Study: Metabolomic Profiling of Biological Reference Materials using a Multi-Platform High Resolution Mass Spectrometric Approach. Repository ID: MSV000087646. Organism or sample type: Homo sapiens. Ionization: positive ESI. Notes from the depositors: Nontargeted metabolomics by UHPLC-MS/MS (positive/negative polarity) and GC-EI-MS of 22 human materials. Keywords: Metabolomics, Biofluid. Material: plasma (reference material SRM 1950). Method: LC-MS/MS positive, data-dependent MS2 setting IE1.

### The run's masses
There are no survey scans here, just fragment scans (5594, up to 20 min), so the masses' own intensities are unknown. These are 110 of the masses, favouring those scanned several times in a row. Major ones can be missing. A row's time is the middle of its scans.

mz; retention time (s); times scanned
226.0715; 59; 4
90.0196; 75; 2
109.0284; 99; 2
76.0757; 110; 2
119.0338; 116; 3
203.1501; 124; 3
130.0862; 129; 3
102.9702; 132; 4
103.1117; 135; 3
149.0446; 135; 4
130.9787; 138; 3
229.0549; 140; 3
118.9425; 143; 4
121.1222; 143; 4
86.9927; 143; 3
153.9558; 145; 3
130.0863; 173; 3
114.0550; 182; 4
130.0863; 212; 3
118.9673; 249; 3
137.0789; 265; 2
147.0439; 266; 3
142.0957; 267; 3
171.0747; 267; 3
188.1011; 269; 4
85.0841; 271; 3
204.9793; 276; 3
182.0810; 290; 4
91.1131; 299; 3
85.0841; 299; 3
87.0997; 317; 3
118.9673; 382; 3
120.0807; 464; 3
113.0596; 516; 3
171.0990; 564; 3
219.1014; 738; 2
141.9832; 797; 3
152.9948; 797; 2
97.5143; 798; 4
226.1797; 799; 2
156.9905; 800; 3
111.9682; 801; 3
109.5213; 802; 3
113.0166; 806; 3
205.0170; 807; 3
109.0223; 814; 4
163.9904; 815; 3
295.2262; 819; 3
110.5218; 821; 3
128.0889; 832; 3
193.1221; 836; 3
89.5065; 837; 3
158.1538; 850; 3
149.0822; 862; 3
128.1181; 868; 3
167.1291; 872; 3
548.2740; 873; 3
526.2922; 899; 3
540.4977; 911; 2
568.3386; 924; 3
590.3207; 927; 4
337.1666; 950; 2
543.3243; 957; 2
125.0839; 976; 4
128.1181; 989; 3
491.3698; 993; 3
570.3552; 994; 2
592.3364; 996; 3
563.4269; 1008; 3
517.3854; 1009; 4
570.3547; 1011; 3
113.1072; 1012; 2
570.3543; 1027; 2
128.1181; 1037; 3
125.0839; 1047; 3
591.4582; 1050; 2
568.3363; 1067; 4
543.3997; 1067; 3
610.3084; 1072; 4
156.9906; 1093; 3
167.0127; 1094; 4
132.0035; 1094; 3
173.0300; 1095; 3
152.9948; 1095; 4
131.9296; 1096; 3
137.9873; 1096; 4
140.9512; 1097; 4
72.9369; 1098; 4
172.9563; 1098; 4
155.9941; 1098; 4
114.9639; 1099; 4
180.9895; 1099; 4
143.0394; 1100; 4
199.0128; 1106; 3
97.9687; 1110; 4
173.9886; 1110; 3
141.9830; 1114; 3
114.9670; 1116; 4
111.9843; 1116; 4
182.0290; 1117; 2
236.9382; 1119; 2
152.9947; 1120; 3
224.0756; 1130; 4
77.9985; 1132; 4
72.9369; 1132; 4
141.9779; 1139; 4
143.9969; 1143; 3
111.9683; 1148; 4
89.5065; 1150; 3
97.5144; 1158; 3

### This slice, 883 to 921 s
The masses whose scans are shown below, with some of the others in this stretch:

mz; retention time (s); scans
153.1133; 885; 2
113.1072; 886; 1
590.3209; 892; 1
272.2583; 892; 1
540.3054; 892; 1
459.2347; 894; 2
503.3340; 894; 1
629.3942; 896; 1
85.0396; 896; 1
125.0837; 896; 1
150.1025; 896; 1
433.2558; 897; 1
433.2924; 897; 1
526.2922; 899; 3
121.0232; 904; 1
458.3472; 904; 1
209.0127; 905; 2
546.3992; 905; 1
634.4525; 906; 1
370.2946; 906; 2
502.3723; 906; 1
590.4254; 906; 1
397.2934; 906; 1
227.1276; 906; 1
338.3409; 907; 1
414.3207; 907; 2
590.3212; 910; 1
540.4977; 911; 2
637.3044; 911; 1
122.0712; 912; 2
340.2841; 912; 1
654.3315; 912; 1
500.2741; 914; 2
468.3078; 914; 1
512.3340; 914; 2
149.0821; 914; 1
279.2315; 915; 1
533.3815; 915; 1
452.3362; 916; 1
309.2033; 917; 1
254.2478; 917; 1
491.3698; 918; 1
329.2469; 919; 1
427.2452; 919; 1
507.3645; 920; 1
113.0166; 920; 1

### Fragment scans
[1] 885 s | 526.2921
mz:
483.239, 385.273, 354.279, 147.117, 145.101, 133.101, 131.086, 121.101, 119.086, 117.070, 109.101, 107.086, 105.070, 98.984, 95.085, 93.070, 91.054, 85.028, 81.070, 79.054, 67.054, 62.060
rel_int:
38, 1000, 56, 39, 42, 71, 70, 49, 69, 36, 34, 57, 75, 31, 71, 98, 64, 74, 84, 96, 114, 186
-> Fragments are those of a lysophosphatidylethanolamine. Mass fits LPE 22:6, C27H44NO7P, as [M+H]+.
Peaks:
- m/z 385.273 C25H37O3+ loss of C2H8NO4P
- m/z 354.279 C24H36NO+ loss of C3H9O6P
- m/z 145.101 C11H13+
- m/z 133.101 C10H13+
- m/z 131.086 C10H11+
- m/z 121.101 C9H13+
- m/z 119.086 C9H11+
- m/z 107.086 C8H11+
- m/z 105.070 C8H9+
- m/z 95.085 C7H11+
- m/z 93.070 C7H9+
- m/z 91.054 C7H7+
- m/z 85.028 C4H5O2+
- m/z 81.070 C6H9+
- m/z 79.054 C6H7+
- m/z 67.054 C5H7+
- m/z 62.060 C2H8NO+

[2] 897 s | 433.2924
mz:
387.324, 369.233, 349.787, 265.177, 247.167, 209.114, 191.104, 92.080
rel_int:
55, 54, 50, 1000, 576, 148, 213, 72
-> C24H42NaO5+; most likely C24H42O5 as [M+Na]+. No structure assigned.
Ranked candidates for C24H42O5 [M+Na]+:
- 3-(3-hydroxytetradec-2-enoyloxy)dec-2-enoic acid, CCCCCCCCCCCC(O)=CC(=O)OC(=CC(=O)O)CCCCCCC 41%
- 3-(3-hydroxydec-2-enoyloxy)tetradec-2-enoic acid, CCCCCCCCCCCC(=CC(=O)O)OC(=O)C=C(O)CCCCCCC 28%
- not listed 31%
Peaks:
- m/z 265.177 C14H26NaO3+ loss of C10H16O2
- m/z 247.167 C14H24NaO2+ loss of C10H18O3
- m/z 209.114 C10H18NaO3+
- m/z 191.104 C10H16NaO2+

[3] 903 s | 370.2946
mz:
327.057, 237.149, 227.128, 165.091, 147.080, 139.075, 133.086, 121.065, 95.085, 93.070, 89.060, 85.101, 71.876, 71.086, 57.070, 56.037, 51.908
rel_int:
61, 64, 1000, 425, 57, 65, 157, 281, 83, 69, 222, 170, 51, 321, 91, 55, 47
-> C21H40NO4+; most likely C21H36O4 as [M+NH4]+. No structure assigned. Likely class: Phenol ethers.
Ranked candidates for C21H36O4 [M+NH4]+:
- CCCCCCC(C)(C)c1ccc(OCCOCCOCCO)cc1 29%
- not listed 71%
Peaks:
- m/z 227.128 C12H19O4+ loss of C9H21N
- m/z 165.091 C10H13O2+
- m/z 147.080 C10H11O+
- m/z 139.075 C8H11O2+
- m/z 121.065 C8H9O+
- m/z 95.085 C7H11+
- m/z 93.070 C7H9+
- m/z 85.101 C6H13+
- m/z 71.086 C5H11+
- m/z 57.070 C4H9+

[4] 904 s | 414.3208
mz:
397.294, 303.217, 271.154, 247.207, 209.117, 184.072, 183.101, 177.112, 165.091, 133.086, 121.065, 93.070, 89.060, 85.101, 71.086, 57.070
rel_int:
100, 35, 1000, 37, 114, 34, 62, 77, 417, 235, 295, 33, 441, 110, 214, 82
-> Ion formula C23H44NO5+; adduct and structure open.
Peaks:
- m/z 397.294 C23H41O5+ loss of NH3
- m/z 271.154 C14H23O5+ loss of C9H21N
- m/z 209.117 C12H17O3+
- m/z 183.101 C10H15O3+
- m/z 165.091 C10H13O2+
- m/z 121.065 C8H9O+
- m/z 85.101 C6H13+
- m/z 71.086 C5H11+
- m/z 57.070 C4H9+

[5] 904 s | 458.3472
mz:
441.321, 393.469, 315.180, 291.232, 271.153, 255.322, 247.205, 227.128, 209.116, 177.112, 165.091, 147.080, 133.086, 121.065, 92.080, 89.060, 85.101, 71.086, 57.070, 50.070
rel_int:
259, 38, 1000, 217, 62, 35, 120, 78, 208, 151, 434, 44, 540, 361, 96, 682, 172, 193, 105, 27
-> C25H48NO6+; most likely C25H44O6 as [M+NH4]+. No structure assigned. Likely class: Benzene and substituted derivatives.
Ranked candidates for C25H44O6 [M+NH4]+:
- CCCCCCC(C)(C)c1ccc(OCCOCCOCCOCCOCCO)cc1 28%
- CCCCCCCCCc1ccc(OCCOCCOCCOCCOCCO)cc1 14%
- not listed 58%
Peaks:
- m/z 441.321 C25H45O6+ loss of NH3
- m/z 315.180 C16H27O6+ loss of C9H21N
- m/z 271.153 C14H23O5+ loss of C11H25NO
- m/z 247.205 C17H27O+
- m/z 227.128 C12H19O4+
- m/z 209.116 C12H17O3+
- m/z 165.091 C10H13O2+
- m/z 147.080 C10H11O+
- m/z 121.065 C8H9O+
- m/z 85.101 C6H13+
- m/z 71.086 C5H11+
- m/z 57.070 C4H9+

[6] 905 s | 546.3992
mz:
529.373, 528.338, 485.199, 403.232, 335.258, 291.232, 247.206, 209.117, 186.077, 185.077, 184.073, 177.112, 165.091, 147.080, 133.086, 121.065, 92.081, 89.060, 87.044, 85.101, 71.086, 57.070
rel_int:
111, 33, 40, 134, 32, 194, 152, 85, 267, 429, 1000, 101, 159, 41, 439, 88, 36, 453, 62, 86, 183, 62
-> Precursor loses NH3 to 529.373. Small ions: 133.086 C6H13O3+, 121.065 C8H9O+, 89.060 C4H9O2+, 87.044 C4H7O2+, 85.101 C6H13+, 71.086 C5H11+, 57.070 C4H9+.

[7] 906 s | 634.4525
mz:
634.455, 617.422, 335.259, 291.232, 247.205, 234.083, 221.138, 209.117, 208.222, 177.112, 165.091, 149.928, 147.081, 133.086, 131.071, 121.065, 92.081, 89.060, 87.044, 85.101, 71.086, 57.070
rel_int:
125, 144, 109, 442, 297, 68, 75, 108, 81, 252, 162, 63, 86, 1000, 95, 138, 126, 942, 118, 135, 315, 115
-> Putatively Nonoxynol-9 (C33H60O10, [M+NH4]+): CCCCCCCCCc1ccc(OCCOCCOCCOCCOCCOCCOCCOCCOCCO)cc1. Class: Phenol ethers.
Peaks:
- m/z 634.455 C33H64NO10+ (precursor)
- m/z 291.232 C19H31O2+ from *CCOCCOc1ccc(CCCCCCCCC)cc1
- m/z 247.205 C17H27O+ from *CCOc1ccc(CCCCCCCCC)cc1
- m/z 221.138 C10H21O5+ from *CCOCCOCCOCCOCCO
- m/z 209.117 C12H17O3+
- m/z 177.112 C8H17O4+ from *CCOCCOCCOCCO
- m/z 165.091 C10H13O2+
- m/z 147.081 C10H11O+
- m/z 133.086 C6H13O3+ from *CCOCCOCCO
- m/z 131.071 C6H11O3+
- m/z 121.065 C8H9O+
- m/z 89.060 C4H9O2+ from *CCOCCO
- m/z 87.044 C4H7O2+
- m/z 85.101 C6H13+ from *CCCCCC
- m/z 71.086 C5H11+ from *CCCCC
- m/z 57.070 C4H9+ from *CCCC

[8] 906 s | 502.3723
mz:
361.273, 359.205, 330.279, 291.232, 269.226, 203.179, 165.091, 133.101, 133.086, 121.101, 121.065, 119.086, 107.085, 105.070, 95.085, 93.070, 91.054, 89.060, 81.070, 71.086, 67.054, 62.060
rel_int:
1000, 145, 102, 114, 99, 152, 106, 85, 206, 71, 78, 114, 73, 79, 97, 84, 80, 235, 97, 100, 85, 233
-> Ion formula C27H52NO7+; adduct and structure open.
Peaks:
- m/z 359.205 C18H31O7+ loss of C9H21N
- m/z 269.226 C20H29+
- m/z 203.179 C15H23+
- m/z 165.091 C10H13O2+
- m/z 133.101 C10H13+
- m/z 121.101 C9H13+
- m/z 121.065 C8H9O+
- m/z 119.086 C9H11+
- m/z 107.085 C8H11+
- m/z 105.070 C8H9+
- m/z 95.085 C7H11+
- m/z 93.070 C7H9+
- m/z 91.054 C7H7+
- m/z 81.070 C6H9+
- m/z 71.086 C5H11+
- m/z 67.054 C5H7+

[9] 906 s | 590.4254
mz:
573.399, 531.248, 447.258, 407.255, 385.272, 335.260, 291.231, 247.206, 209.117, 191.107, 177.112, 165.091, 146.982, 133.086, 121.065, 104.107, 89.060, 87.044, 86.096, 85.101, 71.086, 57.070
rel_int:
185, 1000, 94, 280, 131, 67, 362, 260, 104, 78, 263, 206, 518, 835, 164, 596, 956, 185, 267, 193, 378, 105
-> Ion formula C31H60NO9+; adduct and structure open.
Peaks:
- m/z 573.399 C31H57O9+ loss of NH3
- m/z 447.258 C22H39O9+ loss of C9H21N
- m/z 291.231 C19H31O2+
- m/z 247.206 C17H27O+
- m/z 209.117 C12H17O3+
- m/z 191.107 C12H15O2+
- m/z 165.091 C10H13O2+
- m/z 121.065 C8H9O+
- m/z 87.044 C4H7O2+
- m/z 85.101 C6H13+
- m/z 71.086 C5H11+
- m/z 57.070 C4H9+

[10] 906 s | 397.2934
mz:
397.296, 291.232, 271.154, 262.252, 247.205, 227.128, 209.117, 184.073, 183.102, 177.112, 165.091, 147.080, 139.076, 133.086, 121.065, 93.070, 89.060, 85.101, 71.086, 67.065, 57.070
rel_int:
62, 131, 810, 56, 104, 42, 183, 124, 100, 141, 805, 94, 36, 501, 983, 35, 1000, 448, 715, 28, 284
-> C23H41O5+; most likely C23H40O5 as [M+H]+. No structure assigned.
Ranked candidates for C23H40O5 [M+H]+:
- CCCCCCC(C)(C)c1ccc(OCCOCCOCCOCCO)cc1 25%
- nonoxynol 4, CCCCCCCCCc1ccc(OCCOCCOCCOCCO)cc1 19%
- not listed 56%
Peaks:
- m/z 397.296 C23H41O5+ (precursor)
- m/z 291.232 C19H31O2+ loss of C4H10O3
- m/z 271.154 C14H23O5+ loss of C9H18
- m/z 247.205 C17H27O+ loss of C6H14O4
- m/z 227.128 C12H19O4+ loss of C11H22O
- m/z 209.117 C12H17O3+ loss of C11H24O2
- m/z 183.102 C10H15O3+
- m/z 165.091 C10H13O2+
- m/z 147.080 C10H11O+
- m/z 121.065 C8H9O+
- m/z 85.101 C6H13+
- m/z 71.086 C5H11+
- m/z 57.070 C4H9+

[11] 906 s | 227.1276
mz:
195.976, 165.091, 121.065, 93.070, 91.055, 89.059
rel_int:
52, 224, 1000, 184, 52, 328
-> Ion formula C12H19O4+; adduct and structure open. Likely class: Phenol ethers.
Peaks:
- m/z 165.091 C10H13O2+ loss of C2H6O2
- m/z 121.065 C8H9O+ loss of C4H10O3
- m/z 93.070 C7H9+ loss of C5H10O4
- m/z 91.055 C7H7+ loss of C5H12O4
- m/z 89.059 C4H9O2+ loss of C8H10O2

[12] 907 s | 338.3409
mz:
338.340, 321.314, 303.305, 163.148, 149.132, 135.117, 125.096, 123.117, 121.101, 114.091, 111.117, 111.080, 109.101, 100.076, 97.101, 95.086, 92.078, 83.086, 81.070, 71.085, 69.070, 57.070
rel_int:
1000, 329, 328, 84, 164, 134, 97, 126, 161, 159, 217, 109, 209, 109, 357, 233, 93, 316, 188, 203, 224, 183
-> [M+H]+ of FA 22:1 amide, C22H43NO.
Peaks:
- m/z 338.340 C22H44NO+ (precursor)
- m/z 321.314 C22H41O+ loss of NH3
- m/z 303.305 C22H39+ loss of H2O + NH3
- m/z 163.148 C12H19+
- m/z 149.132 C11H17+
- m/z 135.117 C10H15+
- m/z 125.096 C8H13O+
- m/z 123.117 C9H15+
- m/z 121.101 C9H13+
- m/z 114.091 C6H12NO+
- m/z 111.117 C8H15+
- m/z 111.080 C7H11O+
- m/z 109.101 C8H13+
- m/z 100.076 C5H10NO+
- m/z 97.101 C7H13+
- m/z 95.086 C7H11+
- m/z 83.086 C6H11+
- m/z 81.070 C6H9+
- m/z 71.085 C5H11+
- m/z 69.070 C5H9+
- m/z 57.070 C4H9+

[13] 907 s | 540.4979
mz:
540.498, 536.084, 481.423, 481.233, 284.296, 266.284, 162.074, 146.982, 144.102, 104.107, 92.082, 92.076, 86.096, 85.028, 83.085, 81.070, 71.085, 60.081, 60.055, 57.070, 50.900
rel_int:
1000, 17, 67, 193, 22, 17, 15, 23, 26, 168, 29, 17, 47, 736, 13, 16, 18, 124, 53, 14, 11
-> Level 3: CAR 26:0 | C33H65NO4 | [M+H]+.
Peaks:
- m/z 540.498 C33H66NO4+ (precursor)
- m/z 104.107 C5H14NO+
- m/z 86.096 C5H12N+
- m/z 85.028 C4H5O2+
- m/z 60.081 C3H10N+

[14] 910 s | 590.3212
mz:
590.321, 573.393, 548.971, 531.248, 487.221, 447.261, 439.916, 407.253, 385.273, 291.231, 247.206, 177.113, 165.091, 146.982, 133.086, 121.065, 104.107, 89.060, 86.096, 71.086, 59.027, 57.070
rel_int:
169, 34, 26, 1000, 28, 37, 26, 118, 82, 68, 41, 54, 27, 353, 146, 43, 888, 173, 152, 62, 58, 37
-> A weak lead: LPC 22:6, C30H50NO7P, [M+Na]+.
Peaks:
- m/z 590.321 C30H50NNaO7P+ (precursor)
- m/z 531.248 C27H41NaO7P+ loss of C3H9N
- m/z 407.253 C18H41NaO6P+ loss of C12H9NO
- m/z 385.273 C25H37O3+
- m/z 291.231 C19H31O2+
- m/z 247.206 C17H27O+
- m/z 146.982 C2H5NaO4P+
- m/z 121.065 C8H9O+
- m/z 104.107 C5H14NO+
- m/z 86.096 C5H12N+
- m/z 71.086 C5H11+

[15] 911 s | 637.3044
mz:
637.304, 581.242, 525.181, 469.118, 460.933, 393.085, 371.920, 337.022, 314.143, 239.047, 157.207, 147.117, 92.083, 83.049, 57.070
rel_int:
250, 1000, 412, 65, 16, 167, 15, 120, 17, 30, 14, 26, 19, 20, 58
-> Formula candidates: C28H46N4NaO11+ 0.08. Precursor loses C4H8 to 581.242. Small ions: 57.070 C4H9+.

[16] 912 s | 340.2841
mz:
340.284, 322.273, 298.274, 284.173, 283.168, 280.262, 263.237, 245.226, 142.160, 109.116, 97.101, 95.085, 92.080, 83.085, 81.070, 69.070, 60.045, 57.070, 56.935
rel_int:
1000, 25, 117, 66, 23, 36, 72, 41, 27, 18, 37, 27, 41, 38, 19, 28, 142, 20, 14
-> Ion formula C20H38NO3+; adduct and structure open.
Peaks:
- m/z 340.284 C20H38NO3+ (precursor)
- m/z 322.273 C20H36NO2+ loss of H2O
- m/z 298.274 C18H36NO2+ loss of C2H2O
- m/z 263.237 C18H31O+ loss of C2H7NO2
- m/z 245.226 C18H29+
- m/z 142.160 C9H20N+ loss of C11H18O3
- m/z 97.101 C7H13+
- m/z 95.085 C7H11+
- m/z 83.085 C6H11+
- m/z 81.070 C6H9+
- m/z 69.070 C5H9+
- m/z 60.045 C2H6NO+
- m/z 57.070 C4H9+

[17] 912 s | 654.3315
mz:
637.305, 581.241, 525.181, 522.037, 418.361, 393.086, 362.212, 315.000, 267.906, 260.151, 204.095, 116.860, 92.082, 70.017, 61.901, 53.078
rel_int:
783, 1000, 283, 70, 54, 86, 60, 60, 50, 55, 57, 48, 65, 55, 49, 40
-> Tentative composition C33H54NO8P2+.
Ranked candidates for C33H50O8P2 [M+NH4]+:
- CC(C)(C)c1ccc(OP2(=O)OCC3(CO2)COP(=O)(Oc2ccc(C(C)(C)C)cc2C(C)(C)C)OC3)c(C(C)(C)C)c1 33%
- not listed 67%
Peaks:
- m/z 637.305 C33H51O8P2+ loss of NH3
- m/z 581.241 C29H43O8P2+ loss of C4H11N
- m/z 525.181 C25H35O8P2+ loss of C8H19N
- m/z 393.086 C15H23O8P2+
- m/z 362.212 C24H28NO2+

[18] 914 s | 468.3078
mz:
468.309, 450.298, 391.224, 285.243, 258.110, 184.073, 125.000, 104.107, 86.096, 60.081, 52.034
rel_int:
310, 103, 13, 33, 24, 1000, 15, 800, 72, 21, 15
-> LPC 14:0, C22H46NO7P, [M+H]+; lysophosphatidylcholine by its class-specific fragments.
Peaks:
- m/z 468.309 C22H47NO7P+ (precursor)
- m/z 450.298 C22H45NO6P+ loss of H2O
- m/z 184.073 C5H15NO4P+
- m/z 104.107 C5H14NO+
- m/z 86.096 C5H12N+

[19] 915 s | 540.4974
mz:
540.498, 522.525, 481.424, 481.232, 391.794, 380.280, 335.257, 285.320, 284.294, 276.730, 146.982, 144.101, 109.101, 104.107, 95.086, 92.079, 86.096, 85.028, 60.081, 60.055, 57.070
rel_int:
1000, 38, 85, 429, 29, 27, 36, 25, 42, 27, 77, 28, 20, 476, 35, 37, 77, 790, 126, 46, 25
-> Lipid: CAR 26:0 (C33H65NO4, [M+H]+).
Peaks:
- m/z 540.498 C33H66NO4+ (precursor)
- m/z 481.424 C30H57O4+ loss of C3H9N
- m/z 284.294 C18H38NO+
- m/z 104.107 C5H14NO+
- m/z 95.086 C7H11+
- m/z 86.096 C5H12N+
- m/z 85.028 C4H5O2+
- m/z 60.081 C3H10N+

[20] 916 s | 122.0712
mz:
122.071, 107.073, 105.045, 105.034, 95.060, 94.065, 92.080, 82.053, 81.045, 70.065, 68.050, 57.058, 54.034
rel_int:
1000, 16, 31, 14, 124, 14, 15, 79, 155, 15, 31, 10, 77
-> Ion formula C6H8N3+; adduct and structure open.
Peaks:
- m/z 122.071 C6H8N3+ (precursor)
- m/z 105.045 C6H5N2+ loss of NH3
- m/z 95.060 C5H7N2+ loss of HCN
- m/z 81.045 C4H5N2+ loss of C2H3N
- m/z 68.050 C4H6N+ loss of C2H2N2
- m/z 54.034 C3H4N+ loss of C3H4N2

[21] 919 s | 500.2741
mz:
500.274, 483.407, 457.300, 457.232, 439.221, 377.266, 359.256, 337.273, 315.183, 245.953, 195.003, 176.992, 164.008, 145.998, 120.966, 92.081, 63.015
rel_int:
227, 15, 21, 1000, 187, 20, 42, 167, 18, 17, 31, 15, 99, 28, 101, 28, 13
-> [M+Na]+ of LPE 18:2, C23H44NO7P.
Peaks:
- m/z 500.274 C23H44NNaO7P+ (precursor)
- m/z 457.232 C21H39NaO7P+ loss of C2H5N
- m/z 439.221 C21H37NaO6P+ loss of C2H7NO
- m/z 359.256 C21H36NaO3+ loss of C2H8NO4P
- m/z 337.273 C21H37O3+ loss of C2H7NNaO4P
- m/z 164.008 C2H8NNaO4P+

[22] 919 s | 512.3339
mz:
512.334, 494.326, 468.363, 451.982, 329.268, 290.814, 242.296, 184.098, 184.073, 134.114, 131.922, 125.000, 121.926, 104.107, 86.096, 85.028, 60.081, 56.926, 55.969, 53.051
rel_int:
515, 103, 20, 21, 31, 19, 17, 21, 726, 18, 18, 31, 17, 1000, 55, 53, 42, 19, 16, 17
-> A weak lead: LPC 16:0;O, C24H50NO8P, [M+H]+.
Peaks:
- m/z 512.334 C24H51NO8P+ (precursor)
- m/z 184.073 C5H15NO4P+
- m/z 104.107 C5H14NO+
- m/z 86.096 C5H12N+
- m/z 85.028 C4H5O2+
- m/z 60.081 C3H10N+

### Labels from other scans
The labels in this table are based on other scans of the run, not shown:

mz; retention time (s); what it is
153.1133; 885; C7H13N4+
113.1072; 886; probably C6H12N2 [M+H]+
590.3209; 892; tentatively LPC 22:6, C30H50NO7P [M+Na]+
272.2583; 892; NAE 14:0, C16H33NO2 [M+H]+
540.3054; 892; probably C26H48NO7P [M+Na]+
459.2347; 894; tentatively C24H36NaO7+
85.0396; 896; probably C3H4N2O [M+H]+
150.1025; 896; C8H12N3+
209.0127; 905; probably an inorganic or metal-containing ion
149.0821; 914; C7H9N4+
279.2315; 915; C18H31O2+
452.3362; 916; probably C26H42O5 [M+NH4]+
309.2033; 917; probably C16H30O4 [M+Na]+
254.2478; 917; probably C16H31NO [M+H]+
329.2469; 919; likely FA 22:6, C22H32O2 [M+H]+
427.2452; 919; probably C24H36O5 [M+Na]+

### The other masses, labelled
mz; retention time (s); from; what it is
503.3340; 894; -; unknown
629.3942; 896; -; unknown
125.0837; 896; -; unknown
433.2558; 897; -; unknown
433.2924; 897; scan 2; probably C24H42O5 [M+Na]+
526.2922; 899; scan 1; LPE 22:6, C27H44NO7P [M+H]+
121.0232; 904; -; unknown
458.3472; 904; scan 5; probably C25H44O6 [M+NH4]+, in a PEG-type series, so probably a contaminant
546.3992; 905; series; likely an ethoxylated polymer, in a series 44.026 Da apart in neutral mass
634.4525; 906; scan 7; putatively Nonoxynol-9, C33H60O10 [M+NH4]+, usually a lab contaminant
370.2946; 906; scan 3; probably C21H36O4 [M+NH4]+, in a PEG-type series, so probably a contaminant
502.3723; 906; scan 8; C27H52NO7+, in a PEG-type series, so probably a contaminant
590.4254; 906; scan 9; C31H60NO9+, in a PEG-type series, so probably a contaminant
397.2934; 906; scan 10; probably C23H40O5 [M+H]+
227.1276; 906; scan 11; C12H19O4+
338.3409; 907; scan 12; FA 22:1 amide, C22H43NO [M+H]+, usually a lab contaminant
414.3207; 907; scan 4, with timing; probably [M+NH4]+ of the molecule that gives 397.2934 (C23H40O5)
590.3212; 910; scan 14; tentatively LPC 22:6, C30H50NO7P [M+Na]+
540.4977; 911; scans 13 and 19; CAR 26:0, C33H65NO4 [M+H]+
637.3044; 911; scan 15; unknown
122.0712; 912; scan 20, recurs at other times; C6H8N3+ (perhaps background, or a peak's tail)
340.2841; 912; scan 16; C20H38NO3+
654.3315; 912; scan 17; tentatively C33H54NO8P2+
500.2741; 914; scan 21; LPE 18:2, C23H44NO7P [M+Na]+
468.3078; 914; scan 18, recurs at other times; LPC 14:0, C22H46NO7P [M+H]+ (perhaps background, or a peak's tail)
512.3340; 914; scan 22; tentatively LPC 16:0;O, C24H50NO8P [M+H]+
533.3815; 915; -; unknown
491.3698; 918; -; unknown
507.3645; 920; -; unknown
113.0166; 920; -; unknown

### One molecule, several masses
- At 906 s, 2 masses probably come from one molecule, C23H40O5: 397.2934 [M+H]+ and 414.3207 [M+NH4]+.